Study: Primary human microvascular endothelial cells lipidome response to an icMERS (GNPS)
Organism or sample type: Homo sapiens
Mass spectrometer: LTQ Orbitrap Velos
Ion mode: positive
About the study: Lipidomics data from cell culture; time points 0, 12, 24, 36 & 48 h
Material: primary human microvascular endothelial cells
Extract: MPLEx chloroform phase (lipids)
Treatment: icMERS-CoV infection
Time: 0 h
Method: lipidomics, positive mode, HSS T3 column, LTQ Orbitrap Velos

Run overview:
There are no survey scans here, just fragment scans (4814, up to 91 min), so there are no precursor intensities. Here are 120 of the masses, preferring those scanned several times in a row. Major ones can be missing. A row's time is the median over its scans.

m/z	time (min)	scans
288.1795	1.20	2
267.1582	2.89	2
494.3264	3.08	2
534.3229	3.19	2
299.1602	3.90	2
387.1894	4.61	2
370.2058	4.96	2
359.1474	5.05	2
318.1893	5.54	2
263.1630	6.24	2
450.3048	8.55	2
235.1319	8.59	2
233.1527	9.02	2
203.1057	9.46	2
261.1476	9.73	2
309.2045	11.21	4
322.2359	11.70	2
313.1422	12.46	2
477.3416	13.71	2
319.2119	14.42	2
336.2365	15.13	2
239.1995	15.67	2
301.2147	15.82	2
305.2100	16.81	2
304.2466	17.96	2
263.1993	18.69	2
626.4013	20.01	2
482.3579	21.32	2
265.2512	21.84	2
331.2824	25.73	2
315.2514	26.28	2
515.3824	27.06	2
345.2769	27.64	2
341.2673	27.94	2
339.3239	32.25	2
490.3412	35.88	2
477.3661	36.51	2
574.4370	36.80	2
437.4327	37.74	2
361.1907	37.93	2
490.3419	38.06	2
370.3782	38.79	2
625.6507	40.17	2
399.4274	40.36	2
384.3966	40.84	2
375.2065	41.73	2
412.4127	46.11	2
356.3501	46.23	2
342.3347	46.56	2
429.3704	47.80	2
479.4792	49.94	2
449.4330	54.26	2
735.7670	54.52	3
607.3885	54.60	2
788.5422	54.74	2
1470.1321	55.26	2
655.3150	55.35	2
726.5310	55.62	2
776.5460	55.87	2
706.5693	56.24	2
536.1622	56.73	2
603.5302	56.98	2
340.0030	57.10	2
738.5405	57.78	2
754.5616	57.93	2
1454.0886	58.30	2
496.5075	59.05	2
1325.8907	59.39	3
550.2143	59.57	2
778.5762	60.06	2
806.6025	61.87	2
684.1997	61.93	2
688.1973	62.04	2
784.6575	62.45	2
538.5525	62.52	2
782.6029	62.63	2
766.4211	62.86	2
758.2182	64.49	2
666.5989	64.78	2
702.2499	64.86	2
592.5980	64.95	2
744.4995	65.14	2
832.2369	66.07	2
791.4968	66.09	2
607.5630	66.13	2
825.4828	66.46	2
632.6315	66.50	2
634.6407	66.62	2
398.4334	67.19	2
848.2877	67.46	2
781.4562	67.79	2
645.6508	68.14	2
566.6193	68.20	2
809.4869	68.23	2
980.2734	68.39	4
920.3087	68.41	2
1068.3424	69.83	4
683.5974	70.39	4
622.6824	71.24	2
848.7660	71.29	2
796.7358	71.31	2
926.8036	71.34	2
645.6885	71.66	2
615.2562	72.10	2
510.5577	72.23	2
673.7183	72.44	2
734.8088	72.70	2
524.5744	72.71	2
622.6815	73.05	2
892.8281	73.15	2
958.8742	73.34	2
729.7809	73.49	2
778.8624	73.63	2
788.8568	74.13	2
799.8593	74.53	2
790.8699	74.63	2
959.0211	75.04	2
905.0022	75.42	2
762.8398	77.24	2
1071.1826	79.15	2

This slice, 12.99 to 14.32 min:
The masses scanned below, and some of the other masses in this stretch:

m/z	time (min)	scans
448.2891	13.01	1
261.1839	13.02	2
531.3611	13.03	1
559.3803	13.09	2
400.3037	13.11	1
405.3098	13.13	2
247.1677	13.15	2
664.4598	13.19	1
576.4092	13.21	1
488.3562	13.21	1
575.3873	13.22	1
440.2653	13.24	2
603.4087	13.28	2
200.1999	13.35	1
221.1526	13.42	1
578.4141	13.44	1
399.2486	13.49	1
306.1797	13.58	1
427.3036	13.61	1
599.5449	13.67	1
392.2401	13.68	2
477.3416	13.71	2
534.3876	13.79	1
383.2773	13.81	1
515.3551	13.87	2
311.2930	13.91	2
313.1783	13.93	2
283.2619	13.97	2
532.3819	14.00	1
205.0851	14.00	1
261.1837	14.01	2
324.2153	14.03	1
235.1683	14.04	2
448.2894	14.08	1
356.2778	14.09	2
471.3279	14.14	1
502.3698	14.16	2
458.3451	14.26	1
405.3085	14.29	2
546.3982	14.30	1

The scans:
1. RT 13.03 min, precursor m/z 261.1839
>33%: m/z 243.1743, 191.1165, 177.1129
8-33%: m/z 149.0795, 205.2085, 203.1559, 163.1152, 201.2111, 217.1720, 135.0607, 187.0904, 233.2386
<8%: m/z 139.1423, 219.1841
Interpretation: Ion formula probably C17H25O2+.

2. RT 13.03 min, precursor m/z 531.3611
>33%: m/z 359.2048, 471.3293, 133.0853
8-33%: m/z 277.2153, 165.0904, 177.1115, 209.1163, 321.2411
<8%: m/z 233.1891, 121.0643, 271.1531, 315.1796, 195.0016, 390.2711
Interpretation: Ion formula probably C27H51N2O8+.
Assigned peaks:
121.0643: C8H9O+
165.0904: C10H13O2+
209.1163: C12H17O3+
233.1891: C16H25O+
271.1531: C14H23O5+
277.2153: C18H29O2+
315.1796: C16H27O6+
321.2411: C20H33O3+
359.2048: C18H31O7+
471.3293: C26H47O7+
Possible structures for C27H47NO8 [M+NH4]+ (probability):
CC(C)(C)CC(C)(C)c1ccc(OCCOCCOCCOCCOCCOCCOC(N)=O)cc1 (in silico): 0.20
other: 0.80

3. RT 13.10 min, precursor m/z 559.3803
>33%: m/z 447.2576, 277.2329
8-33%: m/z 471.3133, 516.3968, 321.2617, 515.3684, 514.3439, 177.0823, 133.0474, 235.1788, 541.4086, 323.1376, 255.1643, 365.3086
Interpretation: The ion is C30H55O9+. A better scan would help confirm this. Much of the strong signal is not assigned to this ion.

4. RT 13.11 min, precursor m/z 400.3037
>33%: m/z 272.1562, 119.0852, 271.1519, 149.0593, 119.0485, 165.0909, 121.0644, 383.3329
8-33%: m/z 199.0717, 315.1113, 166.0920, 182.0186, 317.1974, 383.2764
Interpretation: Ion formula probably C22H42NO5+.
Assigned peaks:
119.0485: C8H7O+
119.0852: C9H11+
121.0644: C8H9O+
149.0593: C9H9O2+
165.0909: C10H13O2+
271.1519: C14H23O5+
383.2764: C22H39O5+

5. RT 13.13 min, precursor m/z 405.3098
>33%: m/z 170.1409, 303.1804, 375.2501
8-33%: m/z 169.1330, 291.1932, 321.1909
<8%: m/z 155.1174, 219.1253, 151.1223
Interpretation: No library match. Formula: undetermined. Low-mass fragments fit 169.1330 C9H17N2O+, 155.1174 C8H15N2O+.

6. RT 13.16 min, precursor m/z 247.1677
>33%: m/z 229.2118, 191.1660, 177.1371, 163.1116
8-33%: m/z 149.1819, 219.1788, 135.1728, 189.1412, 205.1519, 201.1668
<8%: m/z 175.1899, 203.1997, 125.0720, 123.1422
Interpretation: The ion is C16H23O2+. A better scan would help confirm this. Much of the strong signal is not assigned to this ion.

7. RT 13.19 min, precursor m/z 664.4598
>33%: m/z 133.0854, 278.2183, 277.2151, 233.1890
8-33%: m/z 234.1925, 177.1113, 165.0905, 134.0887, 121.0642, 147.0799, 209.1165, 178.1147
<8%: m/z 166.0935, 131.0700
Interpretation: [M+NH4]+ of C34H62O11; a weak lead is Oxtoxynol-10, CC(C)(C)CC(C)(C)c1ccc(OCCOCCOCCOCCOCCOCCOCCOCCOCCOCCO)cc1 or something close to it. Likely class: Benzene and substituted derivatives.
Assigned peaks:
121.0642: C8H9O+
131.0700: C6H11O3+
133.0854: C6H13O3+
147.0799: C10H11O+
165.0905: C10H13O2+
177.1113: C8H17O4+
209.1165: C12H17O3+
233.1890: C16H25O+
277.2151: C18H29O2+
Possible structures for C34H62O11 [M+NH4]+ (probability):
Oxtoxynol-10, CC(C)(C)CC(C)(C)c1ccc(OCCOCCOCCOCCOCCOCCOCCOCCOCCOCCO)cc1: 0.36
CCCCCCCCc1ccc(OCCOCCOCCOCCOCCOCCOCCOCCOCCOCCO)cc1: 0.08
CCCCCC(C)(C)c1ccc(OCCOCCOCCOCCOCCOCCOCCOCCOCCOCCO)cc1: 0.05
other: 0.51

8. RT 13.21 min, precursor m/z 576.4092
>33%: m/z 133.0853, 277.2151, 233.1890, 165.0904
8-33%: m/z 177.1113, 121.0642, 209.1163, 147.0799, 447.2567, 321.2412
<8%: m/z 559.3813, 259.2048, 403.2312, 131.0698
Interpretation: Tentatively Anapoe-X-114, CC(C)(C)CC(C)(C)c1ccc(OCCOCCOCCOCCOCCOCCOCCOCCO)cc1 (C30H54O9, [M+NH4]+). Likely class: Benzene and substituted derivatives.
Assigned peaks:
121.0642: C8H9O+
131.0698: C6H11O3+
133.0853: C6H13O3+
147.0799: C10H11O+
165.0904: C10H13O2+
177.1113: C8H17O4+
209.1163: C12H17O3+
233.1890: C16H25O+
259.2048: C18H27O+
277.2151: C18H29O2+
403.2312: C20H35O8+
447.2567: C22H39O9+
559.3813: C30H55O9+
Possible structures for C30H54O9 [M+NH4]+ (probability):
Anapoe-X-114, CC(C)(C)CC(C)(C)c1ccc(OCCOCCOCCOCCOCCOCCOCCOCCO)cc1: 0.61
other: 0.39

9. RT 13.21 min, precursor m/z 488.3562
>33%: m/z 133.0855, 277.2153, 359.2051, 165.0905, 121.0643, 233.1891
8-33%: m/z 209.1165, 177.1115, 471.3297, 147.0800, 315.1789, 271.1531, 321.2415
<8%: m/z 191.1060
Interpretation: [M+NH4]+ of C26H46O7, probably CC(C)(C)CC(C)(C)c1ccc(OCCOCCOCCOCCOCCOCCO)cc1. Likely class: Benzene and substituted derivatives.
Assigned peaks:
121.0643: C8H9O+
147.0800: C10H11O+
165.0905: C10H13O2+
209.1165: C12H17O3+
233.1891: C16H25O+ from *CCOc1ccc(C(C)(C)CC(C)(C)C)cc1
271.1531: C14H23O5+
315.1789: C16H27O6+
359.2051: C18H31O7+ from *c1ccc(OCCOCCOCCOCCOCCOCCO)cc1
471.3297: C26H47O7+
Possible structures for C26H46O7 [M+NH4]+ (probability):
CC(C)(C)CC(C)(C)c1ccc(OCCOCCOCCOCCOCCOCCO)cc1: 0.73
other: 0.27

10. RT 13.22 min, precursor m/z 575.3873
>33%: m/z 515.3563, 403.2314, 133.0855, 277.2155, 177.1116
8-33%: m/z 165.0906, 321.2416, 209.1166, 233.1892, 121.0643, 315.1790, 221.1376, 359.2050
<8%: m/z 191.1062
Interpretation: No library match. Candidate ion formulas, none certain: C29H55N2O9+, score 0.32. Low-mass fragments fit 133.0855 C6H13O3+, 121.0643 C8H9O+.

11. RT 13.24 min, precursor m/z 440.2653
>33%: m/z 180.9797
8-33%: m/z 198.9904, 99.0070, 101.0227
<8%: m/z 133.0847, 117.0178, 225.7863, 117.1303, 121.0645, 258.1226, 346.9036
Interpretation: Likely Docusate, CCCCC(CC)COC(=O)CC(C(=O)OCC(CC)CCCC)S(=O)(=O)O or a close isomer (C20H38O7S, [M+NH4]+). Likely class: Fatty Acyls.
Assigned peaks:
99.0070: C4H3O3+
101.0227: C4H5O3+
117.0178: C4H5O4+
133.0847: C6H13O3+
180.9797: C4H5O6S+
198.9904: C4H7O7S+
Possible structures for C20H38O7S [M+NH4]+ (probability):
Docusate, CCCCC(CC)COC(=O)CC(C(=O)OCC(CC)CCCC)S(=O)(=O)O: 0.26
1,4-dioctoxy-1,4-dioxobutane-2-sulfonic acid, CCCCCCCCOC(=O)CC(C(=O)OCCCCCCCC)S(=O)(=O)O: 0.08
CCCC(C)C(CC)OC(=O)CC(C(=O)OC(CC)C(C)CCC)S(=O)(=O)O: 0.06
1,4-di(octan-2-yloxy)-1,4-dioxobutane-2-sulfonic acid, CCCCCCC(C)OC(=O)CC(C(=O)OC(C)CCCCCC)S(=O)(=O)O: 0.05
1,4-di(octan-3-yloxy)-1,4-dioxobutane-2-sulfonic acid, CCCCCC(CC)OC(=O)CC(C(=O)OC(CC)CCCCC)S(=O)(=O)O: 0.04
other: 0.51

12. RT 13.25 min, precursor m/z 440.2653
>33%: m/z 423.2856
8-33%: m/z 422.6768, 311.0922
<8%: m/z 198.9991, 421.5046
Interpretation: The ion is C20H42NO7S+. A better scan would help confirm this. Much of the strong signal is not assigned to this ion.

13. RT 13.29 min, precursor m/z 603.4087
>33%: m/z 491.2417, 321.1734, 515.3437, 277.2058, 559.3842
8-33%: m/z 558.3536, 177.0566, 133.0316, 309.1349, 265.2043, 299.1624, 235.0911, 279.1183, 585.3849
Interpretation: Ion formula probably C32H59O10+. A better scan would help confirm this. Much of the strong signal is not assigned to this ion.

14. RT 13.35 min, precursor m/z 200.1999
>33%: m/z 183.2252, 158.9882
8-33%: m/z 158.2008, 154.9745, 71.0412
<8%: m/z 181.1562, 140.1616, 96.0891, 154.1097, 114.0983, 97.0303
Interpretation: Ion formula probably C12H26NO+.

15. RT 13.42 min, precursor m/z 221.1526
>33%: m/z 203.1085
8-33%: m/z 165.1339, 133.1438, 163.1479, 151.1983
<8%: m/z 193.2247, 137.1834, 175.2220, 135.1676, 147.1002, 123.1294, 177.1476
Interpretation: The ion is C14H21O2+. A better scan would help confirm this. Much of the strong signal is not assigned to this ion.

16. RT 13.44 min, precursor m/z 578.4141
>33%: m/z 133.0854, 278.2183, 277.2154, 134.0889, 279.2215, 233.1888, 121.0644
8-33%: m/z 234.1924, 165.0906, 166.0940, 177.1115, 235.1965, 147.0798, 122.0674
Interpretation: Ion formula probably C30H58NO9+. What was isolated is the M+2 isotope of that ion.

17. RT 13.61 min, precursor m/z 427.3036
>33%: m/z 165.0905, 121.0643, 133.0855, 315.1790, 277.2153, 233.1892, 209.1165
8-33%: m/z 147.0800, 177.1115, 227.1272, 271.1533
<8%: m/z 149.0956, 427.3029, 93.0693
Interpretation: Tentatively CC(C)(C)CC(C)(C)c1ccc(OCCOCCOCCOCCOCCO)cc1 (C24H42O6, [M+H]+). Likely class: Benzene and substituted derivatives.
Assigned peaks:
121.0643: C8H9O+
147.0800: C10H11O+
165.0905: C10H13O2+
209.1165: C12H17O3+
227.1272: C12H19O4+
233.1892: C16H25O+
271.1533: C14H23O5+
277.2153: C18H29O2+
315.1790: C16H27O6+
427.3029: C24H43O6+ precursor
Possible structures for C24H42O6 [M+H]+ (probability):
CC(C)(C)CC(C)(C)c1ccc(OCCOCCOCCOCCOCCO)cc1: 0.69
CCCCCC(C)(C)c1ccc(OCCOCCOCCOCCOCCO)cc1: 0.04
other: 0.27

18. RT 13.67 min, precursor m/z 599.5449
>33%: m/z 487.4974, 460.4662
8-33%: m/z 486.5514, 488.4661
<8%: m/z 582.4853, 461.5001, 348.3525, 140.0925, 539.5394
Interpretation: C35H67N8+; most likely C35H66N8 as [M+H]+. No structure assigned. A better scan would help confirm this.
Assigned peaks:
140.0925: C5H10N5+
488.4661: C30H58N5+
Possible structures for C35H66N8 [M+H]+ (probability):
CC(C)(C)CC(C)(C)Nc1nc2nc(n1)N(C1CC(C)(C)NC(C)(C)C1)CCCCCCN2C1CC(C)(C)NC(C)(C)C1: 0.20
Cc1nc(NC2CCCCC2)nc(N(CCCCCCN(C)C2CC(C)(C)NC(C)(C)C2)C2CC(C)(C)NC(C)(C)C2)n1: 0.05
other: 0.75

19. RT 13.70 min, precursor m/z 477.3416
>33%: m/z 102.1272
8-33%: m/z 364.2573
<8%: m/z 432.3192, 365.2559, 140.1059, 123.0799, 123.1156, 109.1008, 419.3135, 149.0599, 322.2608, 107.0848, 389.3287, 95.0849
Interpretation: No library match. Candidate ion formulas, none certain: C26H45N4O4+, score 0.13. Low-mass fragments fit 102.1272 C6H16N+.

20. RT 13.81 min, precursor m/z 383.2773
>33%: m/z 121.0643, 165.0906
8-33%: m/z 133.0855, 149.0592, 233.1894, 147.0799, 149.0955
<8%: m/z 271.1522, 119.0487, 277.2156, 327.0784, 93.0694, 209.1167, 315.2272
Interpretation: [M+H]+ of C22H38O5, probably Triton X-45(n=4), CC(C)(C)CC(C)(C)c1ccc(OCCOCCOCCOCCO)cc1. Likely class: Benzene and substituted derivatives.
Assigned peaks:
93.0694: C7H9+
119.0487: C8H7O+
121.0643: C8H9O+
147.0799: C10H11O+
149.0592: C9H9O2+
149.0955: C10H13O+
165.0906: C10H13O2+
209.1167: C12H17O3+
233.1894: C16H25O+ from *CCOc1ccc(C(C)(C)CC(C)(C)C)cc1
271.1522: C14H23O5+ from *c1ccc(OCCOCCOCCOCCO)cc1
277.2156: C18H29O2+ from *CCOCCOc1ccc(C(C)(C)CC(C)(C)C)cc1
Possible structures for C22H38O5 [M+H]+ (probability):
Triton X-45(n=4), CC(C)(C)CC(C)(C)c1ccc(OCCOCCOCCOCCO)cc1: 0.74
other: 0.26

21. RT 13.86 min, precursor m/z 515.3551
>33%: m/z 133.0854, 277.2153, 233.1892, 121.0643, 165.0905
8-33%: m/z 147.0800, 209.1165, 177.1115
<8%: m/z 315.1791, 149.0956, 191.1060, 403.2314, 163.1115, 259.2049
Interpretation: Tentatively CC(C)(C)CC(C)(C)c1ccc(OCCOCCOCCOCCOCCOCCOCCO)cc1 (C28H50O8, [M+H]+). Likely class: Benzene and substituted derivatives.
Assigned peaks:
121.0643: C8H9O+
147.0800: C10H11O+
149.0956: C10H13O+
163.1115: C11H15O+
165.0905: C10H13O2+
191.1060: C12H15O2+
209.1165: C12H17O3+
233.1892: C16H25O+
259.2049: C18H27O+
277.2153: C18H29O2+
315.1791: C16H27O6+
403.2314: C20H35O8+
Possible structures for C28H50O8 [M+H]+ (probability):
CC(C)(C)CC(C)(C)c1ccc(OCCOCCOCCOCCOCCOCCOCCO)cc1: 0.67
CCCCCCCCc1ccc(OCCOCCOCCOCCOCCOCCOCCO)cc1: 0.03
other: 0.30

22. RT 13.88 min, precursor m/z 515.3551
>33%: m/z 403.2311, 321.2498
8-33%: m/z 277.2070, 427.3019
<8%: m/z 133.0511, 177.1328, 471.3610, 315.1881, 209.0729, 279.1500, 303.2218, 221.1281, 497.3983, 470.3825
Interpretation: Tentatively CC(C)(C)CC(C)(C)c1ccc(OCCOCCOCCOCCOCCOCCOCCO)cc1 (C28H50O8, [M+H]+). Likely class: Benzene and substituted derivatives. A better scan would help confirm this.
Assigned peaks:
403.2311: C20H35O8+
427.3019: C24H43O6+
Possible structures for C28H50O8 [M+H]+ (probability):
CC(C)(C)CC(C)(C)c1ccc(OCCOCCOCCOCCOCCOCCOCCO)cc1: 0.61
CCCCCCCCc1ccc(OCCOCCOCCOCCOCCOCCOCCO)cc1: 0.03
other: 0.36

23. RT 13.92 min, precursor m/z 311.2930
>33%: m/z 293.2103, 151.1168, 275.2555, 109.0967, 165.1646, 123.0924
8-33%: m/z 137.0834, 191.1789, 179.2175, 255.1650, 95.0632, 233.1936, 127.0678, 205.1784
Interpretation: Ion formula probably C20H39O2+. Much of the strong signal is not assigned to this ion.

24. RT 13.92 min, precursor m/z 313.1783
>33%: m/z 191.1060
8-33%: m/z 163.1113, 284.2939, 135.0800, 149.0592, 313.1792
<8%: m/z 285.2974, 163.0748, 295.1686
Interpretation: The ion is C20H25O3+.
Assigned peaks:
135.0800: C9H11O+
149.0592: C9H9O2+
163.1113: C11H15O+
191.1060: C12H15O2+
313.1792: C20H25O3+ precursor

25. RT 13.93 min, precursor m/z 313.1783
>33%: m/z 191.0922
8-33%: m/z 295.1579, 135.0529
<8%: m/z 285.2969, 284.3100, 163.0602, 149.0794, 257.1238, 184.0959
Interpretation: The ion is C20H25O3+. A better scan would help confirm this. Much of the strong signal is not assigned to this ion.

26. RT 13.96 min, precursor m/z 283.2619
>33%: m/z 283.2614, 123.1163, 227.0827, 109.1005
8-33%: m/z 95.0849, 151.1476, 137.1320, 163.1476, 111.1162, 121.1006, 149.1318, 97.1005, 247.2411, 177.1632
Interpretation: C18H35O2+; most likely C18H34O2 as [M+H]+. No structure assigned.
Assigned peaks:
95.0849: C7H11+
97.1005: C7H13+
109.1005: C8H13+
111.1162: C8H15+
121.1006: C9H13+
123.1163: C9H15+
137.1320: C10H17+
149.1318: C11H17+
151.1476: C11H19+
247.2411: C18H31+
283.2614: C18H35O2+ precursor

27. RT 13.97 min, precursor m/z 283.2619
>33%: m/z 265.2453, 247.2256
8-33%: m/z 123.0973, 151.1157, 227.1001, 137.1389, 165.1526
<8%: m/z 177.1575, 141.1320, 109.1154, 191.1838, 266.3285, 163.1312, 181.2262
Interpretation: Ion formula probably C18H35O2+. Much of the strong signal is not assigned to this ion.

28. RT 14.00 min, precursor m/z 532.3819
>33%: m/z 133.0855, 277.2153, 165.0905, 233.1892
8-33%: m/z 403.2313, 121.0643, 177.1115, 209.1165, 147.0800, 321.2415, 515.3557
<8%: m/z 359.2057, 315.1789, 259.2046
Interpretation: [M+NH4]+ of C28H50O8, probably CC(C)(C)CC(C)(C)c1ccc(OCCOCCOCCOCCOCCOCCOCCO)cc1. Likely class: Benzene and substituted derivatives.
Assigned peaks:
121.0643: C8H9O+
147.0800: C10H11O+
165.0905: C10H13O2+
209.1165: C12H17O3+
233.1892: C16H25O+ from *CCOc1ccc(C(C)(C)CC(C)(C)C)cc1
259.2046: C18H27O+
277.2153: C18H29O2+ from *CCOCCOc1ccc(C(C)(C)CC(C)(C)C)cc1
315.1789: C16H27O6+
359.2057: C18H31O7+
403.2313: C20H35O8+ from *c1ccc(OCCOCCOCCOCCOCCOCCOCCO)cc1
515.3557: C28H51O8+
Possible structures for C28H50O8 [M+NH4]+ (probability):
CC(C)(C)CC(C)(C)c1ccc(OCCOCCOCCOCCOCCOCCOCCO)cc1: 0.74
other: 0.26

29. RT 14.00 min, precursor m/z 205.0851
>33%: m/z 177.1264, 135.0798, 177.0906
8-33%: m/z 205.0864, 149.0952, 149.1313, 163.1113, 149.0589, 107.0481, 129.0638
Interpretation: Ion formula probably C12H13O3+.
Assigned peaks:
107.0481: C7H7O+
135.0798: C9H11O+
149.0589: C9H9O2+
149.0952: C10H13O+
177.0906: C11H13O2+
205.0864: C12H13O3+ precursor

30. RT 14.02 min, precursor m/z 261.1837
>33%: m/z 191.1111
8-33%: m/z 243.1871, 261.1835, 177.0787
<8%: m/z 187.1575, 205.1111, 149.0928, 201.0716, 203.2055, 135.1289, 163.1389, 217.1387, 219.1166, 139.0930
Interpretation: The ion is C17H25O2+. A better scan would help confirm this. Much of the strong signal is not assigned to this ion.

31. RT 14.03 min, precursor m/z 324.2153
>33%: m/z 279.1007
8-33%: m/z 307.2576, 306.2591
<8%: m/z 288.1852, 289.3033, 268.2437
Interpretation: Ion formula probably C18H30NO4+. Much of the strong signal is not assigned to this ion.

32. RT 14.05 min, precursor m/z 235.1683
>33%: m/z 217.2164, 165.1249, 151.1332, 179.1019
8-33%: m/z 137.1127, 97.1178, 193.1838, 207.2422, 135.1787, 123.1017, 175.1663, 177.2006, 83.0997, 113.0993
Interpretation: The ion is C15H23O2+. A better scan would help confirm this. Much of the strong signal is not assigned to this ion.

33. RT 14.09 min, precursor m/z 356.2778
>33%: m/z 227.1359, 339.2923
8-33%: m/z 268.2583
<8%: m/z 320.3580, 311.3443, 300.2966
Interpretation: The ion is C20H38NO4+. A better scan would help confirm this. Much of the strong signal is not assigned to this ion.

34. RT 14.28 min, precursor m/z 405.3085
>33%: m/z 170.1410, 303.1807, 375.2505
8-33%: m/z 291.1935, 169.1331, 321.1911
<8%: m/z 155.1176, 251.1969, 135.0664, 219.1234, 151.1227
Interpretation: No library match. Formula: undetermined. Low-mass fragments fit 169.1331 C9H17N2O+, 155.1176 C8H15N2O+.

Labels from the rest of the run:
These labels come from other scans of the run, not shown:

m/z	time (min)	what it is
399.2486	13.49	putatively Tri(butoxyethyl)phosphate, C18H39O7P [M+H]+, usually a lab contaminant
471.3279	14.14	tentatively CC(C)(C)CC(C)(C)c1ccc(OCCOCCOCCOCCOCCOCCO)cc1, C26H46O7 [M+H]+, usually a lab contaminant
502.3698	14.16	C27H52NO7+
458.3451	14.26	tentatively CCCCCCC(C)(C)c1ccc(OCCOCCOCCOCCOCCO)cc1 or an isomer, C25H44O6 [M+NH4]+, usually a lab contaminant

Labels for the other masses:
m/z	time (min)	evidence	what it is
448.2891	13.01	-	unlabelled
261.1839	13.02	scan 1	tentatively C17H25O2+
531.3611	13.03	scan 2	tentatively C27H51N2O8+
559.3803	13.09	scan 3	probably C30H55O9+ (the spectrum may be mixed)
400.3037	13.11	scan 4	tentatively C22H42NO5+
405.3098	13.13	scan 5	unlabelled
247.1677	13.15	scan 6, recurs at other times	probably C16H23O2+ (the spectrum may be mixed) (perhaps background, or a peak's tail)
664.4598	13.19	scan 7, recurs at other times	tentatively Oxtoxynol-10 or an isomer, C34H62O11 [M+NH4]+, usually a lab contaminant (perhaps background, or a peak's tail)
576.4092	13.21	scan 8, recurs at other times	tentatively Anapoe-X-114, C30H54O9 [M+NH4]+, usually a lab contaminant (perhaps background, or a peak's tail)
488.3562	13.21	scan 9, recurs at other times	likely CC(C)(C)CC(C)(C)c1ccc(OCCOCCOCCOCCOCCOCCO)cc1, C26H46O7 [M+NH4]+, usually a lab contaminant (perhaps background, or a peak's tail)
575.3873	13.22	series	likely an ethoxylated polymer, one of a series with steps of C2H4O
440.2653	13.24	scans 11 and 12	likely Docusate or an isomer, C20H38O7S [M+NH4]+, usually a lab contaminant
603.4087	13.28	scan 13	tentatively C32H59O10+ (the spectrum may be mixed)
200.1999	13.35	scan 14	tentatively C12H26NO+
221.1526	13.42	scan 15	probably C14H21O2+ (the spectrum may be mixed)
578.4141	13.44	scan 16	perhaps an isotope peak of C30H58NO9+
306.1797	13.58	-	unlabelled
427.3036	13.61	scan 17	tentatively CC(C)(C)CC(C)(C)c1ccc(OCCOCCOCCOCCOCCO)cc1, C24H42O6 [M+H]+, usually a lab contaminant
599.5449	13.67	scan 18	probably C35H66N8 [M+H]+
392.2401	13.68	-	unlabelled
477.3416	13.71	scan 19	unlabelled
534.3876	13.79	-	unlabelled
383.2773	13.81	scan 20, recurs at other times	likely Triton X-45(n=4), C22H38O5 [M+H]+, usually a lab contaminant (perhaps background, or a peak's tail)
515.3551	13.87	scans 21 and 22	tentatively CC(C)(C)CC(C)(C)c1ccc(OCCOCCOCCOCCOCCOCCOCCO)cc1, C28H50O8 [M+H]+, usually a lab contaminant
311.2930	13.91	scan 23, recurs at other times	tentatively C20H39O2+ (the spectrum may be mixed) (perhaps background, or a peak's tail)
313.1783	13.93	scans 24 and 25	C20H25O3+
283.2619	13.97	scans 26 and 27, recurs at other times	probably C18H34O2 [M+H]+ (perhaps background, or a peak's tail)
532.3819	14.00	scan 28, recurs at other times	likely CC(C)(C)CC(C)(C)c1ccc(OCCOCCOCCOCCOCCOCCOCCO)cc1, C28H50O8 [M+NH4]+, usually a lab contaminant (perhaps background, or a peak's tail)
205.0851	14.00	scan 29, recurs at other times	tentatively C12H13O3+ (perhaps background, or a peak's tail)
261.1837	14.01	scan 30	probably C17H25O2+ (the spectrum may be mixed)
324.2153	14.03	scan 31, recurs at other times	tentatively C18H30NO4+ (the spectrum may be mixed) (perhaps background, or a peak's tail)
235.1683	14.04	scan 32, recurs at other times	probably C15H23O2+ (the spectrum may be mixed) (perhaps background, or a peak's tail)
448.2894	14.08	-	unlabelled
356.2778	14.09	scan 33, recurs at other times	probably C20H38NO4+ (the spectrum may be mixed) (perhaps background, or a peak's tail)
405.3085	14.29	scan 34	unlabelled
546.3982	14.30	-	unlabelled